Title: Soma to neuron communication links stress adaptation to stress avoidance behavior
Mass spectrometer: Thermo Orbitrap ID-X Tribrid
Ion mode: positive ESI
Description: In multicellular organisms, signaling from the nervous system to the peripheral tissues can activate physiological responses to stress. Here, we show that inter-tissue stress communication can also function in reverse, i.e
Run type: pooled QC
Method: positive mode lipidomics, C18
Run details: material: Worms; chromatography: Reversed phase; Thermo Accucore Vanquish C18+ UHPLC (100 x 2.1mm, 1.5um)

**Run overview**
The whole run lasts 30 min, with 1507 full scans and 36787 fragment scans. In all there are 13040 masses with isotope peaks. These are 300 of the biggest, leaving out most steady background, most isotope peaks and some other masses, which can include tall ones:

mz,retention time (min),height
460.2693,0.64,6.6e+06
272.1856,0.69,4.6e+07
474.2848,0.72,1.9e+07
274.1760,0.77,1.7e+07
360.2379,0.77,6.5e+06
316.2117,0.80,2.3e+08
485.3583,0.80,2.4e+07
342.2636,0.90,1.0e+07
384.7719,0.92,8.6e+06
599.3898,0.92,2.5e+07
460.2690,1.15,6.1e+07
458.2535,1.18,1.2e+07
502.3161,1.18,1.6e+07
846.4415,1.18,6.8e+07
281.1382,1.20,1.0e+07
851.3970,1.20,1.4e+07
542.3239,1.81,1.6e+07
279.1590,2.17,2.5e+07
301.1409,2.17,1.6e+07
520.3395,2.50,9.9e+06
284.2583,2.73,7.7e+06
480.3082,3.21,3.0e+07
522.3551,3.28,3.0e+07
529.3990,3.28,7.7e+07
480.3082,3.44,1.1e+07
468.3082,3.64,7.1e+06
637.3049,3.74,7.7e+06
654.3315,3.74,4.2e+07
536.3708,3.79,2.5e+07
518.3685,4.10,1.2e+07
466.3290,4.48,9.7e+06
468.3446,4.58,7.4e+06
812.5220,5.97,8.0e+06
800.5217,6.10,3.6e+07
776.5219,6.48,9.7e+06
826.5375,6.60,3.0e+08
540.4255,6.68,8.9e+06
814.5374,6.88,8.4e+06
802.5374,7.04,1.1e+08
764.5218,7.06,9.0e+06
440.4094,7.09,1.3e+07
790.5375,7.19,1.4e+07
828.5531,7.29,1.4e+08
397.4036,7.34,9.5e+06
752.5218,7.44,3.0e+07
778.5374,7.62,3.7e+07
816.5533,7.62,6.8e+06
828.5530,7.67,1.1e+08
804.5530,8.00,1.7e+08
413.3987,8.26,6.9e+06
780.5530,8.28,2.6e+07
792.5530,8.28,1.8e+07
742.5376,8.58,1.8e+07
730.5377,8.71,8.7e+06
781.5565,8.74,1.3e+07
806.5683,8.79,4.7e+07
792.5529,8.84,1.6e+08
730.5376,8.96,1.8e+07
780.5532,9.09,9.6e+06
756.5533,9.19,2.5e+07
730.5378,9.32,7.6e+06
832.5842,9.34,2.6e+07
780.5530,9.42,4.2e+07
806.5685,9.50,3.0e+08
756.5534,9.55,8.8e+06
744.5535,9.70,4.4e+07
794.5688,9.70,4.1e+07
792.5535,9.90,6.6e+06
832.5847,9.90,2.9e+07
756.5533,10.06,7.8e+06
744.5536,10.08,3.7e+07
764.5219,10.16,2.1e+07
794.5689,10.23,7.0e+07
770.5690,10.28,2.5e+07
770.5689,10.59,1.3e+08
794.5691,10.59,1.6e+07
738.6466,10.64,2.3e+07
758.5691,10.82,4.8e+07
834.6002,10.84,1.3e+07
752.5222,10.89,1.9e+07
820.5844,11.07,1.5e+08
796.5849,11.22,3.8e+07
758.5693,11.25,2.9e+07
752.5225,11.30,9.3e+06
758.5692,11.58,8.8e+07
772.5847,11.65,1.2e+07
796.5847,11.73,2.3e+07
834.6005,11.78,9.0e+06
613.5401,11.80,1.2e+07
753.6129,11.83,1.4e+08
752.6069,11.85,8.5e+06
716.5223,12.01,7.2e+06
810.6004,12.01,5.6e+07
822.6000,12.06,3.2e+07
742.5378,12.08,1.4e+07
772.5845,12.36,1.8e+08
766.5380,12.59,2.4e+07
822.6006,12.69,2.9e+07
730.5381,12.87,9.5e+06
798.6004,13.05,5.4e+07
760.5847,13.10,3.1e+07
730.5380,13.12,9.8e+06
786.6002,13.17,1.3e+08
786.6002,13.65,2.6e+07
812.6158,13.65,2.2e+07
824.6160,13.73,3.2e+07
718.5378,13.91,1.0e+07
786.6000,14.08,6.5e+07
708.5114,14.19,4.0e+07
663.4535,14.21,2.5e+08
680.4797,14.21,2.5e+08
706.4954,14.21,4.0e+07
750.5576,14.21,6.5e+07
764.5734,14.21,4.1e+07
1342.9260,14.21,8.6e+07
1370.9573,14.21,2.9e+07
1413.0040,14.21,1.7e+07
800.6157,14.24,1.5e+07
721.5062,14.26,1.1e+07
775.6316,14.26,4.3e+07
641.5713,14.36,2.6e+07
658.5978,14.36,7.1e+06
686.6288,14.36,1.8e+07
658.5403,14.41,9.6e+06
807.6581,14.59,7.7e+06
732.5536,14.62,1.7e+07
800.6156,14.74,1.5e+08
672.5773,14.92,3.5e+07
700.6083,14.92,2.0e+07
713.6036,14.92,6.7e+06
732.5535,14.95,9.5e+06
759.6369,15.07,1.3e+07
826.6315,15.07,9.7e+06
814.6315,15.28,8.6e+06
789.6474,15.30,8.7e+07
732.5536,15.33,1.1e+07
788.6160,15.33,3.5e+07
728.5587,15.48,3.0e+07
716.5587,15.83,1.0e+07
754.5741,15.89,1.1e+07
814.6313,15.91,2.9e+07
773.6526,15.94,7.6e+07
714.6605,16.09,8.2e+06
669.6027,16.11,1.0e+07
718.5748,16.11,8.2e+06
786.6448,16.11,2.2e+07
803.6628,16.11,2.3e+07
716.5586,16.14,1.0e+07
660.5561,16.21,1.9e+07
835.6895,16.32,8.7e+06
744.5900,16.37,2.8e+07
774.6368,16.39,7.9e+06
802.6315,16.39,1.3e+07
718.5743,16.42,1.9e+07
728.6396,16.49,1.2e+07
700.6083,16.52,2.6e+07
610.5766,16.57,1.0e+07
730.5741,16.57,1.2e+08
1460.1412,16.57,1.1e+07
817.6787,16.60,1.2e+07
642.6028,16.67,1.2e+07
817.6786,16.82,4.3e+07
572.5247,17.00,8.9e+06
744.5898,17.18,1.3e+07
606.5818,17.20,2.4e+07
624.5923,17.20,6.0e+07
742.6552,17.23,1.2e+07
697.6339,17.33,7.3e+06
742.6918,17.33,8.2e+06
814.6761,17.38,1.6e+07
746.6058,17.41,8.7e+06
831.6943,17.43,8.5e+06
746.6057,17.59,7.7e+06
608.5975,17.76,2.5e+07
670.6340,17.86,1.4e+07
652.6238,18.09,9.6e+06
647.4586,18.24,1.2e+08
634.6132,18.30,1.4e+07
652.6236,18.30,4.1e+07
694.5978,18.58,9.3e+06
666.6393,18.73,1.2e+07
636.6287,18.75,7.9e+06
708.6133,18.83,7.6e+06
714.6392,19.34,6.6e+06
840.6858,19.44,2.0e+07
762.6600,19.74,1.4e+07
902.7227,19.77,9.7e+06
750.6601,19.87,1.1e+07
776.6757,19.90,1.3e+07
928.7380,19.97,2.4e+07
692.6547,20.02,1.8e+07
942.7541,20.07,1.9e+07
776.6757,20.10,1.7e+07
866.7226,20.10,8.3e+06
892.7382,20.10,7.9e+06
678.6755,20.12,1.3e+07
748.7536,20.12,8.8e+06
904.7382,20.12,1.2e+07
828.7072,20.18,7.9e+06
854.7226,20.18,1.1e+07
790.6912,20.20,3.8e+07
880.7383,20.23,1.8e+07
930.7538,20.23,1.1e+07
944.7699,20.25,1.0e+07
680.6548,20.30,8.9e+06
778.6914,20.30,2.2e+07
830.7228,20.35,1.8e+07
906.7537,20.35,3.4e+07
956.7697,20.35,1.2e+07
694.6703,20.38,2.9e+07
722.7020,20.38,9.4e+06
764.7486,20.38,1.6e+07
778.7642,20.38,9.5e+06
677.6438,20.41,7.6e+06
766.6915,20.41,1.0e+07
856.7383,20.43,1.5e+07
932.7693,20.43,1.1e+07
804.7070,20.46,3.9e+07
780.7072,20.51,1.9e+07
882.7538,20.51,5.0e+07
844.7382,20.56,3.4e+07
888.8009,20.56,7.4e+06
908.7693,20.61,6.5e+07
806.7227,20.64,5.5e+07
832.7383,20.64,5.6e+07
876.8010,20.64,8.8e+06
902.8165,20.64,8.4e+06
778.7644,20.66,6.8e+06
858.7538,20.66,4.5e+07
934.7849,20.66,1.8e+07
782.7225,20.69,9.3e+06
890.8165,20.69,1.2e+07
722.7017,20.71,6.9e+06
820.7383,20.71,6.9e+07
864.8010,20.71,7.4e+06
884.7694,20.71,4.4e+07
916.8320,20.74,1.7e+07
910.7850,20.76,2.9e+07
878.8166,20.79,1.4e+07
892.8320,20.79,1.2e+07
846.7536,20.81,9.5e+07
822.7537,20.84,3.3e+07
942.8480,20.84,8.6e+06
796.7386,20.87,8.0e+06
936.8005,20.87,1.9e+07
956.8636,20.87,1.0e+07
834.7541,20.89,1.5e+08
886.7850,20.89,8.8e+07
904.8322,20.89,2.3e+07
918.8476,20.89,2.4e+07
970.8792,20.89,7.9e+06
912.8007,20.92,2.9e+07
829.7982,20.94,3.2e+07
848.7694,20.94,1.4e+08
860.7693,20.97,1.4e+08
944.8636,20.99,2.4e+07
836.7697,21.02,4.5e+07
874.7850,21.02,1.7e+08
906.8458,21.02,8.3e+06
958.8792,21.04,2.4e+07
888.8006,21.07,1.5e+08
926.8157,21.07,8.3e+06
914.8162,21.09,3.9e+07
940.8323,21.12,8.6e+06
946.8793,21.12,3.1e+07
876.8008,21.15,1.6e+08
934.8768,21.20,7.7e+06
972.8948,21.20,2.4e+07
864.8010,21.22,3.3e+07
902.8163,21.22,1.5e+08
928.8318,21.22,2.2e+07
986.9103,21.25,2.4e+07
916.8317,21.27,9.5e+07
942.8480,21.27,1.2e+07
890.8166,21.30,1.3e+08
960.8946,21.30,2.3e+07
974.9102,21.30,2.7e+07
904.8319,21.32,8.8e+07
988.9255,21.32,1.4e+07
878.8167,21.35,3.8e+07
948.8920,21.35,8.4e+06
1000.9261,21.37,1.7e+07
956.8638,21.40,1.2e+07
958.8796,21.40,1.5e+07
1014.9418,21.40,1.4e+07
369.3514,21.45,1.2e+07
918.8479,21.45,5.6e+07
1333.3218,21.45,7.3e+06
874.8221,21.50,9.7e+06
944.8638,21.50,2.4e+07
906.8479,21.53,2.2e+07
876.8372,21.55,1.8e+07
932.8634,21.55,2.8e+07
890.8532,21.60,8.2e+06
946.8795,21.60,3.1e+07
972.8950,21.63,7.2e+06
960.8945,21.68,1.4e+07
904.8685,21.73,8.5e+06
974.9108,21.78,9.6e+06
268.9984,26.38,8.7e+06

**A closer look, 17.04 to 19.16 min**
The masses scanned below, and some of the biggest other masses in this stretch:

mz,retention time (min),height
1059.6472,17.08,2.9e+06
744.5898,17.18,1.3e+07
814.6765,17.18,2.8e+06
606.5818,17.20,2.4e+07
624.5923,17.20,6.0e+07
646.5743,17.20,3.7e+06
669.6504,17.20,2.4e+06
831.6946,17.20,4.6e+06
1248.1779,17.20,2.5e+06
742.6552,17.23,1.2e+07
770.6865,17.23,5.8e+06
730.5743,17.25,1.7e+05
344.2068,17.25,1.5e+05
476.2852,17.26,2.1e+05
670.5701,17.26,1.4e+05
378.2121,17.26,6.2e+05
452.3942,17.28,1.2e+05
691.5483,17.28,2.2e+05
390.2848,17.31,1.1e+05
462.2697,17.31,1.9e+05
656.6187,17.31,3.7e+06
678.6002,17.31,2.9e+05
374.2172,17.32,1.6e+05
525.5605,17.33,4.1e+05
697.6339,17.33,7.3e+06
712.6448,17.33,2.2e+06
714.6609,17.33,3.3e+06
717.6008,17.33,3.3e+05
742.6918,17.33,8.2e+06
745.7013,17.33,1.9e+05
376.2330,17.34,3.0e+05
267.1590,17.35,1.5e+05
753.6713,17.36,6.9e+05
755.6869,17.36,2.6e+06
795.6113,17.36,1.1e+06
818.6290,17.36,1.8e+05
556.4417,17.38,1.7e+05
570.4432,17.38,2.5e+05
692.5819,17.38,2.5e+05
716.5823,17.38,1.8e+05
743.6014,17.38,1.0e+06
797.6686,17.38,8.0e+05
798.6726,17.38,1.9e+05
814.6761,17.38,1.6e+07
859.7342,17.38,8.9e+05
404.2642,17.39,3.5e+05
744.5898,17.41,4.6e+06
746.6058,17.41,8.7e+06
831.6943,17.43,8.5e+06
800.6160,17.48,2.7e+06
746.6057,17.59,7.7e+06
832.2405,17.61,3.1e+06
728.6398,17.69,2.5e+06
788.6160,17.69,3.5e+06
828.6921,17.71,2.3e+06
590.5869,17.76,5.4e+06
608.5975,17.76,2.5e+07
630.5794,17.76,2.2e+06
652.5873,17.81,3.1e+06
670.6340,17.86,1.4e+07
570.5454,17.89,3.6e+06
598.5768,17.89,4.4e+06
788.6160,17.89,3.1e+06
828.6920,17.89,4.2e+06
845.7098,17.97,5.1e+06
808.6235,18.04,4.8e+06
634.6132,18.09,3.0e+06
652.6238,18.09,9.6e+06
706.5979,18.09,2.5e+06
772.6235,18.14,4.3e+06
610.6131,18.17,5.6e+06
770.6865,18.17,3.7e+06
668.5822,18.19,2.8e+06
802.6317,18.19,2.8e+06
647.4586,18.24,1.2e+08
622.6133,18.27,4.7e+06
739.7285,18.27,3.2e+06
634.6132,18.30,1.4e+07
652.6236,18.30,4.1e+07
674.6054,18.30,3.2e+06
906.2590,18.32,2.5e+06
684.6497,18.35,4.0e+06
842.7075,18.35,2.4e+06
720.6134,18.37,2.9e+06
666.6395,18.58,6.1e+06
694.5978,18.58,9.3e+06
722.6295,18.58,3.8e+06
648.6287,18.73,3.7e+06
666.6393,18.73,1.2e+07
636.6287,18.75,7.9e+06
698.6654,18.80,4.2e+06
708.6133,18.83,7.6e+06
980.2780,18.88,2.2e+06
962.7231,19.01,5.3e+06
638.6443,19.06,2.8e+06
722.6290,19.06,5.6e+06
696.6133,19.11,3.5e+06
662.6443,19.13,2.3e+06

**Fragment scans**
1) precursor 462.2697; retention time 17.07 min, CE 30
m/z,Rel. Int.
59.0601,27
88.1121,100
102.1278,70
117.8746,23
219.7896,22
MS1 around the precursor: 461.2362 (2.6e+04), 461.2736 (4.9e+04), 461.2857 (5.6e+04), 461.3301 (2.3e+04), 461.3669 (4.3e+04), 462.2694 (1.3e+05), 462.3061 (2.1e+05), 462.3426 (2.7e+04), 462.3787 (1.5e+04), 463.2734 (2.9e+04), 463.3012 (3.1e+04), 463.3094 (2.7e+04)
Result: By mass alone: 102.1278 C6H16N+, 88.1121 C5H14N+, 59.0601 C2H7N2+. The spectrum may be mixed.

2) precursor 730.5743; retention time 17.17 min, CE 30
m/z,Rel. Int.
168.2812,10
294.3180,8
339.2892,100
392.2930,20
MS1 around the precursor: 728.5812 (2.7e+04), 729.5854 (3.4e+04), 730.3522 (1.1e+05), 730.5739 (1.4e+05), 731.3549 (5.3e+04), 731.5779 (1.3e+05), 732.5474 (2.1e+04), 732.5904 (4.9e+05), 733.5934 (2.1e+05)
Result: Composition C41H81NO7P+; not identified further. (p = 1.00) Class: Glycerophospholipids. The spectrum may be mixed.
Peaks:
392.2930 C27H38NO+
339.2892 C21H39O3+

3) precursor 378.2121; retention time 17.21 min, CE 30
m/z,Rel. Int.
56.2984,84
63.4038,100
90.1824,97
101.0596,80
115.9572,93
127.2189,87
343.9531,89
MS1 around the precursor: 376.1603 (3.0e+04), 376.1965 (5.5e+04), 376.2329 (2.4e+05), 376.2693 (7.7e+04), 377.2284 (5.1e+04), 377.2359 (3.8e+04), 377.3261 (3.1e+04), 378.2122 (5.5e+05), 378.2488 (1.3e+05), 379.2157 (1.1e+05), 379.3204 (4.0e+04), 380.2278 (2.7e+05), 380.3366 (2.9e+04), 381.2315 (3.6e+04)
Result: Composition C17H32NO8+; not identified further. This scan alone may not settle the call. Much of the strong signal is not assigned to this ion.

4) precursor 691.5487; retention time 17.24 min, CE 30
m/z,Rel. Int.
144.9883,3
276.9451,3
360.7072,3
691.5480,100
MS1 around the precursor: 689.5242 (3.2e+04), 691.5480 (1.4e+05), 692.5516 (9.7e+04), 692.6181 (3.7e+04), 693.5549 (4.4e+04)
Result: Composition C40H76NaO7+; not identified further. Another ion of the same compound would help confirm this.

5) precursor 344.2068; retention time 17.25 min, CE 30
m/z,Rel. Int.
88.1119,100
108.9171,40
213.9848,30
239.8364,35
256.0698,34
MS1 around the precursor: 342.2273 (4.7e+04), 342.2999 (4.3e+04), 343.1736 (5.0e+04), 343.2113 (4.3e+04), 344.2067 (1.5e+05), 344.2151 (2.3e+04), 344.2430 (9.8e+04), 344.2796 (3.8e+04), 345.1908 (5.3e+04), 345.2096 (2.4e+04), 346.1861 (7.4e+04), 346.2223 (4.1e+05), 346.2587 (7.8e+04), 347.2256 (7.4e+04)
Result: Tentative composition C17H30NO6+. Another ion of the same compound would help confirm this. Much of the strong signal is not assigned to this ion. The spectrum may be mixed.

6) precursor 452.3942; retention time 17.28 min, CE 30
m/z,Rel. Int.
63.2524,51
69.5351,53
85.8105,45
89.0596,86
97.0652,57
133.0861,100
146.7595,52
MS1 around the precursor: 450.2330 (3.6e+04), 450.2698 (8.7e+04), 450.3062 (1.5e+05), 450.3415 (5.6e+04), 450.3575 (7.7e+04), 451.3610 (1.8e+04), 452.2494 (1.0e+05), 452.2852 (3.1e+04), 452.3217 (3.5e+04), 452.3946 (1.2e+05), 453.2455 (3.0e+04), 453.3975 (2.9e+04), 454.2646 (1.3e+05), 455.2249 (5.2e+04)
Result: Tentative composition C24H54NO6+. This scan alone may not settle the call. (p = 0.70) The spectrum may be mixed.
Possible structures for C24H50O6 [M+NH4]+ (probability):
CCCCCCCCCCCCCCOCCOCCOCCOCCOCCO (17%)
other (83%)
Peaks:
97.0652 C6H9O+

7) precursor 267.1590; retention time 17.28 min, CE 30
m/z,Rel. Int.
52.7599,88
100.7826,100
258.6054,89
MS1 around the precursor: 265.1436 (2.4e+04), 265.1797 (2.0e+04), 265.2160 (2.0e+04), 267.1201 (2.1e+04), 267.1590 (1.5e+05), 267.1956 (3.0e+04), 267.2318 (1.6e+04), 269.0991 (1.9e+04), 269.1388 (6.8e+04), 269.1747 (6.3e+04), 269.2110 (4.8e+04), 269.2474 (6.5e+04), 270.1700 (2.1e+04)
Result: Composition C15H23O4+; not identified further. This scan alone may not settle the call. Much of the strong signal is not assigned to this ion.

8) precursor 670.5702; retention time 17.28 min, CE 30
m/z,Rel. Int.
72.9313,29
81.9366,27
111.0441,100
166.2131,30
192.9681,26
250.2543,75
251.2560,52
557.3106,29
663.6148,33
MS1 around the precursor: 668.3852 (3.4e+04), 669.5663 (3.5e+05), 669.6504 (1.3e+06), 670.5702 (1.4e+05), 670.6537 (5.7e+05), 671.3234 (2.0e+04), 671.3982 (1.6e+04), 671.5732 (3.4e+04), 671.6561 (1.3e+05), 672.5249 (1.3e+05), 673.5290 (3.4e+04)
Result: Composition C40H77O7+; not identified further. The selected precursor is its M+1 isotope peak. The spectrum may be mixed.

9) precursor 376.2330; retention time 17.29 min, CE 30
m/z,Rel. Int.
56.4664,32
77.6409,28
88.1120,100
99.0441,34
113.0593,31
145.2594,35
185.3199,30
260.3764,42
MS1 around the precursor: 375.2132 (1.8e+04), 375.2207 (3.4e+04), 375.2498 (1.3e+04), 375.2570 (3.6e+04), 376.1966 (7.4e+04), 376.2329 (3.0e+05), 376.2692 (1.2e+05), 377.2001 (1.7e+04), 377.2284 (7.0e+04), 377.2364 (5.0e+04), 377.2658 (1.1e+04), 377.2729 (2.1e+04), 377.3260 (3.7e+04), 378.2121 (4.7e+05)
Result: Tentative composition C18H34NO7+. This scan alone may not settle the call. Much of the strong signal is not assigned to this ion.

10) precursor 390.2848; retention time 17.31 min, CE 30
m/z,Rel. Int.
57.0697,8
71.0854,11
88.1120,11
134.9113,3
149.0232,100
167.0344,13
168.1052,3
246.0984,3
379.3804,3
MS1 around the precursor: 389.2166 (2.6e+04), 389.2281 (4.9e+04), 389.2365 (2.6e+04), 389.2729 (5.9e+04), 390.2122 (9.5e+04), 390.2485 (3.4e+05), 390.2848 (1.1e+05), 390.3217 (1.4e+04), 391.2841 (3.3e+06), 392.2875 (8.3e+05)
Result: Tentative composition C20H40NO6+. Another ion of the same compound would help confirm this. (p = 0.77) The spectrum may be mixed.
Peaks:
167.0344 C8H7O4+
149.0232 C8H5O3+
88.1120 C5H14N+
71.0854 C5H11+
57.0697 C4H9+

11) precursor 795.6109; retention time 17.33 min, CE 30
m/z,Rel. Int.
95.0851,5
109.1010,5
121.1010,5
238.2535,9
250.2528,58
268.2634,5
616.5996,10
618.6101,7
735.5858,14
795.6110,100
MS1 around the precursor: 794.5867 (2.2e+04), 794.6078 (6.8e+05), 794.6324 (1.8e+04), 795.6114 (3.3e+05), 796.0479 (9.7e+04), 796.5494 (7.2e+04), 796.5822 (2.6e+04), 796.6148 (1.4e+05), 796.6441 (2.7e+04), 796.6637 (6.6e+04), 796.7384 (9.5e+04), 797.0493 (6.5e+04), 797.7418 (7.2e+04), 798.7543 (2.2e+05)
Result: By mass alone: 121.1010 C9H13+, 109.1010 C8H13+, 95.0851 C7H11+.

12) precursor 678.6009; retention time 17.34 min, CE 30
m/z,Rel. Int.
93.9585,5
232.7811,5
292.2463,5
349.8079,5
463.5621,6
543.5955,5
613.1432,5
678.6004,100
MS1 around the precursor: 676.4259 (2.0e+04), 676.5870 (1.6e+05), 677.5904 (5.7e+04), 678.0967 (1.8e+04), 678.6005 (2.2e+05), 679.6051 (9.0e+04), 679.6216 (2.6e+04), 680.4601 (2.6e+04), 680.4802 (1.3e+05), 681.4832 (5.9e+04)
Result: Composition C40H81NNaO5+; not identified further. Another ion of the same compound would help confirm this.

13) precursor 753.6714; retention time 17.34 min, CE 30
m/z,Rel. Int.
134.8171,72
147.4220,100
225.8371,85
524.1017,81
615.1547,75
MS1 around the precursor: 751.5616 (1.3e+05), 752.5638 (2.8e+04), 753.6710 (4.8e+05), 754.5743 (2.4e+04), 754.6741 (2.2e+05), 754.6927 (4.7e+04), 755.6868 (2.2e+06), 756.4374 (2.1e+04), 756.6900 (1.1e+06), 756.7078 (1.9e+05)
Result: Tentative composition C45H89N2O6+. Another ion of the same compound would help confirm this. Much of the strong signal is not assigned to this ion.

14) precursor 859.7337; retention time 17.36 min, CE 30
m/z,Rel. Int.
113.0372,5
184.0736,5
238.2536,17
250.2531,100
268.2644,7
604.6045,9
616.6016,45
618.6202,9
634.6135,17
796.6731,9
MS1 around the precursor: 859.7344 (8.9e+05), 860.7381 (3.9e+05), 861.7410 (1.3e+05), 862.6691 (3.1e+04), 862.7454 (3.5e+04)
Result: Probably HexCer 43:1;O3, C49H95NO9, as [M+NH4]+. (p = 0.81).
Peaks:
634.6135 C41H80NO3+
250.2531 C17H32N+

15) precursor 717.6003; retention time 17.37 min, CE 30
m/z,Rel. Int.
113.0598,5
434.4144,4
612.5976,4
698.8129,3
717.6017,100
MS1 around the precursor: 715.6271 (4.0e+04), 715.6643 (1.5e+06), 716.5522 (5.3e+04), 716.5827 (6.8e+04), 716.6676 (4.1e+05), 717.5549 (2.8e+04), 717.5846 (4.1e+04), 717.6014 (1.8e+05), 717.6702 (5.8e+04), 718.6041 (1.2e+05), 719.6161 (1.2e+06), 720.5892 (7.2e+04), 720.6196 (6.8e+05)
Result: Tentative composition C43H82NaO6+. Another ion of the same compound would help confirm this.

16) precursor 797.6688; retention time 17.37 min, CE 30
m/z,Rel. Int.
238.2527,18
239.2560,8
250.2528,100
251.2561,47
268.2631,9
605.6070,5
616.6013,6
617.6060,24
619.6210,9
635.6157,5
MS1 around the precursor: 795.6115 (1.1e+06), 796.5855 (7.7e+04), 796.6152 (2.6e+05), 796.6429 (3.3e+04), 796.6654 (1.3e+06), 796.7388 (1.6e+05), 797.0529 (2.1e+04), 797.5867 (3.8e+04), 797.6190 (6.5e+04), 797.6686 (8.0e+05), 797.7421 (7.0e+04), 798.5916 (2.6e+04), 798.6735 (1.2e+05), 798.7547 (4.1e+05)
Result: Lipid HexCer 41:2;O2 (C47H89NO8, [M+H]+); chains and positions are not fixed. The selected precursor is its M+1 isotope peak. (p = 0.92)

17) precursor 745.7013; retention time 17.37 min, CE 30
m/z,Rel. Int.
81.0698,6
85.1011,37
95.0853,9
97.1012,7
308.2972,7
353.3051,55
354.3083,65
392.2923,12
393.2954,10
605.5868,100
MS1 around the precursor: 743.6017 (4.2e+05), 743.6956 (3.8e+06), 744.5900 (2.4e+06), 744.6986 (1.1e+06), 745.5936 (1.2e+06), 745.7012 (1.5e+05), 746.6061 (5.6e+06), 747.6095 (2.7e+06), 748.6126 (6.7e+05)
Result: By mass alone: 97.1012 C7H13+, 95.0853 C7H11+, 85.1011 C6H13+, 81.0698 C6H9+. The spectrum may be mixed.

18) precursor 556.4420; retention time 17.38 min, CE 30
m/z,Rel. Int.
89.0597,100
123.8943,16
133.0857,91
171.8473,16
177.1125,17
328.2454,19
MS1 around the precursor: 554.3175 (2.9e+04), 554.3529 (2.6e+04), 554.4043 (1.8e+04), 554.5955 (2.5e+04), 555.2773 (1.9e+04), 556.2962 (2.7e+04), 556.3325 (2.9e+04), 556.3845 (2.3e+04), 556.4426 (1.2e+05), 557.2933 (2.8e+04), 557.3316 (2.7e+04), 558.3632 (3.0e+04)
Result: Tentatively Octaethylene glycol monododecyl ether, CCCCCCCCCCCCOCCOCCOCCOCCOCCOCCOCCOCCO or a related isomer (C28H58O9, [M+NH4]+). (p = 0.52). Class: Organooxygen compounds.
Possible structures for C28H58O9 [M+NH4]+ (probability):
Octaethylene glycol monododecyl ether, CCCCCCCCCCCCOCCOCCOCCOCCOCCOCCOCCOCCO (44%)
other (56%)
Peaks:
177.1125 C8H17O4+
133.0857 C6H13O3+
89.0597 C4H9O2+

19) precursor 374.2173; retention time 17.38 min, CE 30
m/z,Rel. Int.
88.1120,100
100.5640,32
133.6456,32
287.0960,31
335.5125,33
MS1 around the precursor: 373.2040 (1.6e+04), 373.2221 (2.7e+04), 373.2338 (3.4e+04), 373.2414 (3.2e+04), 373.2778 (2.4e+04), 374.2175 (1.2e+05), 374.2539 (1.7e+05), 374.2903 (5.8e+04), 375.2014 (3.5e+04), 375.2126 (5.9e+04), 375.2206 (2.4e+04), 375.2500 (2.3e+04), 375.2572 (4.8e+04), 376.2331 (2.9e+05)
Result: Tentative composition C18H32NO7+. This scan alone may not settle the call. Much of the strong signal is not assigned to this ion. The spectrum may be mixed.

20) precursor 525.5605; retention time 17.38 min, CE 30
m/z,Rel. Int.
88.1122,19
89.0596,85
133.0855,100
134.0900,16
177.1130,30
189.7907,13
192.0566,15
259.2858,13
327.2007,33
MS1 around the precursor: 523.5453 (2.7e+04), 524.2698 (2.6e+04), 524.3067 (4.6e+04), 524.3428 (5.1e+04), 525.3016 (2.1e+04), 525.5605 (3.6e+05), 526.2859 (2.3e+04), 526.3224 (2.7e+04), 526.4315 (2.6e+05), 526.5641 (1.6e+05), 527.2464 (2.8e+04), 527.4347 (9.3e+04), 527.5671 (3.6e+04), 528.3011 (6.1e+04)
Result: By mass alone: 133.0855 C6H13O3+, 89.0596 C4H9O2+, 88.1122 C5H14N+. Commonly read as 133.0855 (polyethylene glycol unit), 89.0596 (polyethylene glycol unit), though other structures fit.

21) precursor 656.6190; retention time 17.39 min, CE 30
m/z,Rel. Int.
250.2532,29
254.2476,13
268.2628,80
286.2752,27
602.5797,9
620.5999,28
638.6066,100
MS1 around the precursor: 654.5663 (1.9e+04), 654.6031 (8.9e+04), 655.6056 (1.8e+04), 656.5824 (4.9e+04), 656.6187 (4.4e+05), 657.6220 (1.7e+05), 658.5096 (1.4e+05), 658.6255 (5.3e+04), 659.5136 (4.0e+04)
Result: Lipid Cer 40:0;O4 (C40H81NO5, [M+H]+); chains and positions are not fixed. (p = 0.96).
Peaks:
638.6066 C40H80NO4+ (loss of H2O)
268.2628 C17H34NO+
254.2476 C16H32NO+
250.2532 C17H32N+

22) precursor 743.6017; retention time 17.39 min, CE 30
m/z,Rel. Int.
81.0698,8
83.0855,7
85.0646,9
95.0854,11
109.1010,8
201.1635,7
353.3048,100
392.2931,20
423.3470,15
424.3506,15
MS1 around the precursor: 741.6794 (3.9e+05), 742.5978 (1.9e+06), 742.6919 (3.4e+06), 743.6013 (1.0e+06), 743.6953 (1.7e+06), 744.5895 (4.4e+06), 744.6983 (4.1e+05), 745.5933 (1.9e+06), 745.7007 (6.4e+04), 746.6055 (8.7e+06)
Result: Tentative composition C46H80NO6+. The spectrum may be mixed.

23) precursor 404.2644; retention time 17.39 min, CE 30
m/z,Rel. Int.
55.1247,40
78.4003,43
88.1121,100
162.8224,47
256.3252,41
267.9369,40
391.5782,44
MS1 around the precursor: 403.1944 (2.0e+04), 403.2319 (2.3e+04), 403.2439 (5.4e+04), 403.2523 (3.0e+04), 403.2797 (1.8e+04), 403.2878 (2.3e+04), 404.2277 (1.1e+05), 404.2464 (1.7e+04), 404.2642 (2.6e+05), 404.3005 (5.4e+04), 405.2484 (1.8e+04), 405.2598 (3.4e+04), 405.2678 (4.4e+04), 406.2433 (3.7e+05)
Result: Tentative composition C20H38NO7+. Another ion of the same compound would help confirm this. Much of the strong signal is not assigned to this ion.

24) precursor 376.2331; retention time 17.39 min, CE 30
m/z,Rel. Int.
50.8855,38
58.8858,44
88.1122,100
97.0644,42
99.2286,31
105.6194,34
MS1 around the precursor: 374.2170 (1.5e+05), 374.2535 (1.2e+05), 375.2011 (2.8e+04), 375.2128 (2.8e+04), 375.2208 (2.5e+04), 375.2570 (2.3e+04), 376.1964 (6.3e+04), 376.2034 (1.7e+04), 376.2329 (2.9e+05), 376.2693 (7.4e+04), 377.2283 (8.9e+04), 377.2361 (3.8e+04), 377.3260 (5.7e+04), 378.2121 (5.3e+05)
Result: Tentative composition C18H34NO7+. This scan alone may not settle the call. Much of the strong signal is not assigned to this ion.

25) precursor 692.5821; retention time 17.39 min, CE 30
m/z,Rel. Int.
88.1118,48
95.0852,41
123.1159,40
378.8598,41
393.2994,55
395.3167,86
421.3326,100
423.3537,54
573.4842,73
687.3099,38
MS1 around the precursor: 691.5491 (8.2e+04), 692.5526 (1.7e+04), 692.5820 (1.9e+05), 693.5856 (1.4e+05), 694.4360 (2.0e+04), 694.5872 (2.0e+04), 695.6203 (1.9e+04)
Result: Composition C42H78NO6+; not identified further.

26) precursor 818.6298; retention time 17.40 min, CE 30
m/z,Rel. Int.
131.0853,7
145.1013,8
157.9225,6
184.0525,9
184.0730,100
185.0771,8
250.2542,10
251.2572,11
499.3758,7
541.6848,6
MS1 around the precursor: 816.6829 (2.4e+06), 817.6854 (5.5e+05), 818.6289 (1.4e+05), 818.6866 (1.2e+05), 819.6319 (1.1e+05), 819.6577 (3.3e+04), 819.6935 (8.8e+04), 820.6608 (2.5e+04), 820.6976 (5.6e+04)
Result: By mass alone: 145.1013 C11H13+, 131.0853 C10H11+.

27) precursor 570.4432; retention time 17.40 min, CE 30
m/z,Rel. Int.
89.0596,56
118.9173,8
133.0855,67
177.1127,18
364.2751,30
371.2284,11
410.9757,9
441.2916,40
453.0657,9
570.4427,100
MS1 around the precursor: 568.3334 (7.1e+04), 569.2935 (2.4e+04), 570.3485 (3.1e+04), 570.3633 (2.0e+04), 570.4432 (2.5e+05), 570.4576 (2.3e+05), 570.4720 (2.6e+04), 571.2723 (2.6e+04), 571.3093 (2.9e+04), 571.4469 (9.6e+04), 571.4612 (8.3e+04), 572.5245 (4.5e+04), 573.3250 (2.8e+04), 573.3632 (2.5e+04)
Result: By mass alone: 133.0855 C6H13O3+, 89.0596 C4H9O2+. Commonly read as 133.0855 (polyethylene glycol unit), 89.0596 (polyethylene glycol unit), though other structures fit. The spectrum may be mixed.

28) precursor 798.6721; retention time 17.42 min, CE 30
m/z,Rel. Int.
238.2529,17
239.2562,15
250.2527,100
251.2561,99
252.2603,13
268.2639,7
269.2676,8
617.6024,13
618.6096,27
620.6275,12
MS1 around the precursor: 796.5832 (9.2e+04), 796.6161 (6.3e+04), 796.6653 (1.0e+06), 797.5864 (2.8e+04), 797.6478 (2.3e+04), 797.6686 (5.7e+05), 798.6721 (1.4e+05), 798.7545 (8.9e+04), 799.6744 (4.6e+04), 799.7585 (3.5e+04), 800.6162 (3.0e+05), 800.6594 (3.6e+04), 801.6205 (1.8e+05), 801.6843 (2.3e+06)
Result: A weak lead: HexCer 41:2;O2, C47H89NO8, [M+H]+. The selected precursor is its M+2 isotope peak. (p = 0.58)

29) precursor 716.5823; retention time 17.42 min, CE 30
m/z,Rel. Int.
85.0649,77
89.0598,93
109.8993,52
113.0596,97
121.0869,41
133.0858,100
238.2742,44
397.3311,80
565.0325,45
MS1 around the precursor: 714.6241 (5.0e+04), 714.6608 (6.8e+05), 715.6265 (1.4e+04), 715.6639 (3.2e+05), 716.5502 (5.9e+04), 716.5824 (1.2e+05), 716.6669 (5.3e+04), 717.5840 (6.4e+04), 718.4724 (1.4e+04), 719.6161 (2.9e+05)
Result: Ion C44H78NO6+, likely [M+NH4]+ of C44H74O6; structure open. This scan alone may not settle the call. (p = 0.81).
Peaks:
397.3311 C24H45O4+
113.0596 C6H9O2+
85.0649 C5H9O+

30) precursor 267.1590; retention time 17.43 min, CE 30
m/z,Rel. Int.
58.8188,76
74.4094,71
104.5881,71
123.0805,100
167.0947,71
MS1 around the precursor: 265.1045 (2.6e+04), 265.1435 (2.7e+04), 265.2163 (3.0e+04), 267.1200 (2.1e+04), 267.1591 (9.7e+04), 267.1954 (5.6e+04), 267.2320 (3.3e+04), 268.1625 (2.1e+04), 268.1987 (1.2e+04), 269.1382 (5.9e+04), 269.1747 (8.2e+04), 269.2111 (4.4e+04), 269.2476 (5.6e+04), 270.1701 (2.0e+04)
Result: Tentative composition C15H23O4+. This scan alone may not settle the call. Much of the strong signal is not assigned to this ion. The spectrum may be mixed.

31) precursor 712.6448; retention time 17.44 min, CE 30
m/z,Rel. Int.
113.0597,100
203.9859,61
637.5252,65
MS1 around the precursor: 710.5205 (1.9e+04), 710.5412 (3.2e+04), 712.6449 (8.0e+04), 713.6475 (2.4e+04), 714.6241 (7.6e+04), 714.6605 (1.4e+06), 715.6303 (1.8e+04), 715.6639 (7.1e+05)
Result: Tentative composition C43H86NO6+.

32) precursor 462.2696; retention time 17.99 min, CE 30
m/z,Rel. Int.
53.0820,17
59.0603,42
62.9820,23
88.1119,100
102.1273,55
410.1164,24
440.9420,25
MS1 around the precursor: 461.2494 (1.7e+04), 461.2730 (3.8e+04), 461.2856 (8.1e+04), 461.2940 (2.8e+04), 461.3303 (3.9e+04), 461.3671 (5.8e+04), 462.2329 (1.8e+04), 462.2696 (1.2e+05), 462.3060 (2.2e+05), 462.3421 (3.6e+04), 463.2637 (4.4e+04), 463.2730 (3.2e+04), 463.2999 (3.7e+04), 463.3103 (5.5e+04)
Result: By mass alone: 102.1273 C6H16N+, 88.1119 C5H14N+, 59.0603 C2H7N2+. The spectrum may be mixed.

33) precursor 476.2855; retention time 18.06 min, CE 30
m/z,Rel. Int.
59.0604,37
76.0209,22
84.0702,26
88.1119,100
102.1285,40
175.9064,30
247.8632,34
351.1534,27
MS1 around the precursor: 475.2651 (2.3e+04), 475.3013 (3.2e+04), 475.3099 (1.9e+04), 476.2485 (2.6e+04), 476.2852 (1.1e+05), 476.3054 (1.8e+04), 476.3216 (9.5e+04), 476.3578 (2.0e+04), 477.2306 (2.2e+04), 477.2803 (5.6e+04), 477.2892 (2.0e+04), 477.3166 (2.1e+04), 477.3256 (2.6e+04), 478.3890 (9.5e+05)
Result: By mass alone: 88.1119 C5H14N+, 59.0604 C2H7N2+. The spectrum may be mixed.

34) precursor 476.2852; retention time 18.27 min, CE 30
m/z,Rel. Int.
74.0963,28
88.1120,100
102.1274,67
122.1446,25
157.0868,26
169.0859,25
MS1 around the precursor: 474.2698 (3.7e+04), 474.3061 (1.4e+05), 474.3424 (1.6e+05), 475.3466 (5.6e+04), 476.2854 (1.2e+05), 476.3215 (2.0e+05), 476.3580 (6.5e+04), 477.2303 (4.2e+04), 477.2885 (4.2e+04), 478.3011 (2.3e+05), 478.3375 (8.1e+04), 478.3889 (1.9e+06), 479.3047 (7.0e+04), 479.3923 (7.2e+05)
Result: Ranked ion formulas (unconfirmed): C23H42NO9+, score 0.71. By mass alone: 169.0859 C9H13O3+, 102.1274 C6H16N+, 88.1120 C5H14N+, 74.0963 C4H12N+. The spectrum may be mixed.

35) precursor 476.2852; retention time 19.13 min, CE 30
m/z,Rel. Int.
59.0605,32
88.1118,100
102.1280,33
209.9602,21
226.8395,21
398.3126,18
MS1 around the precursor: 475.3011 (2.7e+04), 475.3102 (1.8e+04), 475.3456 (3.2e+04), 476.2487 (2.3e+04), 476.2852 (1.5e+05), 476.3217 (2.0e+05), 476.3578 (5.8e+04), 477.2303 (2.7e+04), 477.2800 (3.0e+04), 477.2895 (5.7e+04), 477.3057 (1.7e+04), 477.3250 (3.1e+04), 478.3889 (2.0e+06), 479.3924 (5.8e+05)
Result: By mass alone: 102.1280 C6H16N+, 88.1118 C5H14N+, 59.0605 C2H7N2+. The spectrum may be mixed.

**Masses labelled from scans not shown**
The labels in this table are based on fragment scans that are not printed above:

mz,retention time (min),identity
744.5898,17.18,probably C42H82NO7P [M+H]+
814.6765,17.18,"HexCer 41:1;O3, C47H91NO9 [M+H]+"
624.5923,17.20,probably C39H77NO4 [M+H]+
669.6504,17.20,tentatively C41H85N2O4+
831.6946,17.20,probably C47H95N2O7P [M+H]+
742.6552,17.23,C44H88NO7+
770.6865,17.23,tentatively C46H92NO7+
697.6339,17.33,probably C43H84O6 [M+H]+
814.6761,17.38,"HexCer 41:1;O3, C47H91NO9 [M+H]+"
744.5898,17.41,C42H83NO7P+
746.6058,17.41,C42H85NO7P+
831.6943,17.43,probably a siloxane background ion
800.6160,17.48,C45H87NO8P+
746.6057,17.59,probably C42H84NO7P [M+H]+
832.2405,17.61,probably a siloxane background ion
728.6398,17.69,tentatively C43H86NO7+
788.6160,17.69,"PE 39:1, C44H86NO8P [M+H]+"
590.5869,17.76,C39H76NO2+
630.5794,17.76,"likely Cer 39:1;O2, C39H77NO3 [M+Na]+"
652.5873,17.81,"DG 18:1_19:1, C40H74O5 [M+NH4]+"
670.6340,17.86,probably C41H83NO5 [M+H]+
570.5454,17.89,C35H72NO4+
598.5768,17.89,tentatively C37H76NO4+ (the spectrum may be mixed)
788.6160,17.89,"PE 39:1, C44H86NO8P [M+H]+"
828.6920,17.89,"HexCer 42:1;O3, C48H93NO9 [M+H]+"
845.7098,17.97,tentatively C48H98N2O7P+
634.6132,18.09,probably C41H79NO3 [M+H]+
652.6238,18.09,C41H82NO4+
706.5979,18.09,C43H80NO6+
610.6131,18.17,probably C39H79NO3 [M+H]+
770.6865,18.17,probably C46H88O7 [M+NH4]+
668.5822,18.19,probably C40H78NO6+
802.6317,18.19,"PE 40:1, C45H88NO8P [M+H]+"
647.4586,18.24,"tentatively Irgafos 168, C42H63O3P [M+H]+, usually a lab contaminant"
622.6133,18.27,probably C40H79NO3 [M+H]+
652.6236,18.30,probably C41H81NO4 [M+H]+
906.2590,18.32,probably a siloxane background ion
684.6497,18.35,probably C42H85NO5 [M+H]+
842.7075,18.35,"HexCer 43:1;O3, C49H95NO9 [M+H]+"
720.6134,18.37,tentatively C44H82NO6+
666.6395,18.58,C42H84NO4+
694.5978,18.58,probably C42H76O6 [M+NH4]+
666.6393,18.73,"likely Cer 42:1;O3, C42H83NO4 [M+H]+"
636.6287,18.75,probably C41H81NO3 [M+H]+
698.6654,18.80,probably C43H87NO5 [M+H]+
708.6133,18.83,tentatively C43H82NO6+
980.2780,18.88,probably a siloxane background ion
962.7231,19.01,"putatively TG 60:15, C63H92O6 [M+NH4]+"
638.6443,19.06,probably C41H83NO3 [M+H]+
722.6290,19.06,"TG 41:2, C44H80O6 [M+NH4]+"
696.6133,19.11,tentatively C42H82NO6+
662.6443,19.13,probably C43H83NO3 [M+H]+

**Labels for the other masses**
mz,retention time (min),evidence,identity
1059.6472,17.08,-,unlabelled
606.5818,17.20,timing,probably [M+H-H2O]+ of the molecule that gives 624.5923 (C39H77NO4)
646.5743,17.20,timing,probably [M+Na]+ of the molecule that gives 624.5923 (C39H77NO4)
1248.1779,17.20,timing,probably [2M+H]+ of the molecule that gives 624.5923 (C39H77NO4)
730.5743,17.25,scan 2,C41H81NO7P+ (the spectrum may be mixed)
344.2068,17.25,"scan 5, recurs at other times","tentatively C17H30NO6+ (the spectrum may be mixed) (perhaps background, or a peak's tail)"
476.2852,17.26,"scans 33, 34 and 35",unlabelled
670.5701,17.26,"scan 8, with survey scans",probably an isotope peak of 669.5663
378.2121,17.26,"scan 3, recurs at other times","probably C17H32NO8+ (the spectrum may be mixed) (perhaps background, or a peak's tail)"
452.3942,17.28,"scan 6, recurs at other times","tentatively C24H54NO6+ (the spectrum may be mixed) (perhaps background, or a peak's tail)"
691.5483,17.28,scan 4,probably C40H76NaO7+
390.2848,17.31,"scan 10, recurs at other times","tentatively C20H40NO6+ (the spectrum may be mixed) (perhaps background, or a peak's tail)"
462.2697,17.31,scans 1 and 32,unlabelled
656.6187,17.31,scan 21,"Cer 40:0;O4, C40H81NO5 [M+H]+"
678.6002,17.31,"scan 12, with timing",probably [M+Na]+ of the molecule that gives 656.6187 (Cer 40:0;O4)
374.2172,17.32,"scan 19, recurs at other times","tentatively C18H32NO7+ (the spectrum may be mixed) (perhaps background, or a peak's tail)"
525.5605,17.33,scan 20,unlabelled
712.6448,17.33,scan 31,tentatively C43H86NO6+
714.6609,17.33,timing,probably [M+NH4]+ of the molecule that gives 697.6339 (C43H84O6)
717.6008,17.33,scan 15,tentatively C43H82NaO6+
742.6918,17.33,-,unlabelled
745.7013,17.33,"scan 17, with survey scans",probably an isotope peak of 742.6918
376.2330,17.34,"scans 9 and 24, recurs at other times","tentatively C18H34NO7+ (the spectrum may be mixed) (perhaps background, or a peak's tail)"
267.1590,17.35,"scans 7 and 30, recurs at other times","probably C15H23O4+ (the spectrum may be mixed) (perhaps background, or a peak's tail)"
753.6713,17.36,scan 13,tentatively C45H89N2O6+ (the spectrum may be mixed)
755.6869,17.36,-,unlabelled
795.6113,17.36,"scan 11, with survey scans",probably an isotope peak of 794.6079
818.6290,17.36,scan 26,unlabelled
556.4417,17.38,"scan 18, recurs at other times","tentatively Octaethylene glycol monododecyl ether or an isomer, C28H58O9 [M+NH4]+, usually a lab contaminant (perhaps background, or a peak's tail)"
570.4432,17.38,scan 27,unlabelled
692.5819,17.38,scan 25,probably C42H78NO6+
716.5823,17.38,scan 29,probably C44H74O6 [M+NH4]+
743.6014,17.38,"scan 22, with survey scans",probably an isotope peak of 742.5980
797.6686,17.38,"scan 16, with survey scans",probably an isotope peak of 796.6653
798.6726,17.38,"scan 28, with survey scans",probably an isotope peak of 796.6653
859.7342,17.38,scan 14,"likely HexCer 43:1;O3, C49H95NO9 [M+NH4]+"
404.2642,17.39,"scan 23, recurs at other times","tentatively C20H38NO7+ (the spectrum may be mixed) (perhaps background, or a peak's tail)"
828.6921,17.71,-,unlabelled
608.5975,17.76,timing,probably [M+H]+ of the molecule that gives 630.5794 (likely Cer 39:1;O2)
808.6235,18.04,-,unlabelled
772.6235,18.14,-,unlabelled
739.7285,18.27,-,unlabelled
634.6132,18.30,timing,probably [M+H-H2O]+ of the molecule that gives 652.6236 (C41H81NO4)
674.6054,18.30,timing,probably [M+Na]+ of the molecule that gives 652.6236 (C41H81NO4)
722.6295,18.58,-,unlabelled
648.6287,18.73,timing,probably [M+H-H2O]+ of the molecule that gives 666.6393 (likely Cer 42:1;O3)

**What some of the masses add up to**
- At 17.20 min, 4 masses probably come from one molecule, C39H77NO4: 624.5923 [M+H]+, 646.5743 [M+Na]+, 606.5818 [M+H-H2O]+ and 1248.1779 [2M+H]+.
- At 17.31 min, 2 masses probably come from one molecule, Cer 40:0;O4 (C40H81NO5): 656.6187 [M+H]+ and 678.6002 [M+Na]+.
- At 17.33 min, 2 masses probably come from one molecule, C43H84O6: 697.6339 [M+H]+ and 714.6609 [M+NH4]+.
- At 17.76 min, 2 masses probably come from one molecule, likely Cer 39:1;O2 (C39H77NO3): 630.5794 [M+Na]+ and 608.5975 [M+H]+.
- At 18.30 min, 3 masses probably come from one molecule, C41H81NO4: 652.6236 [M+H]+, 674.6054 [M+Na]+ and 634.6132 [M+H-H2O]+.
- At 18.73 min, 2 masses probably come from one molecule, likely Cer 42:1;O3 (C42H83NO4): 666.6393 [M+H]+ and 648.6287 [M+H-H2O]+.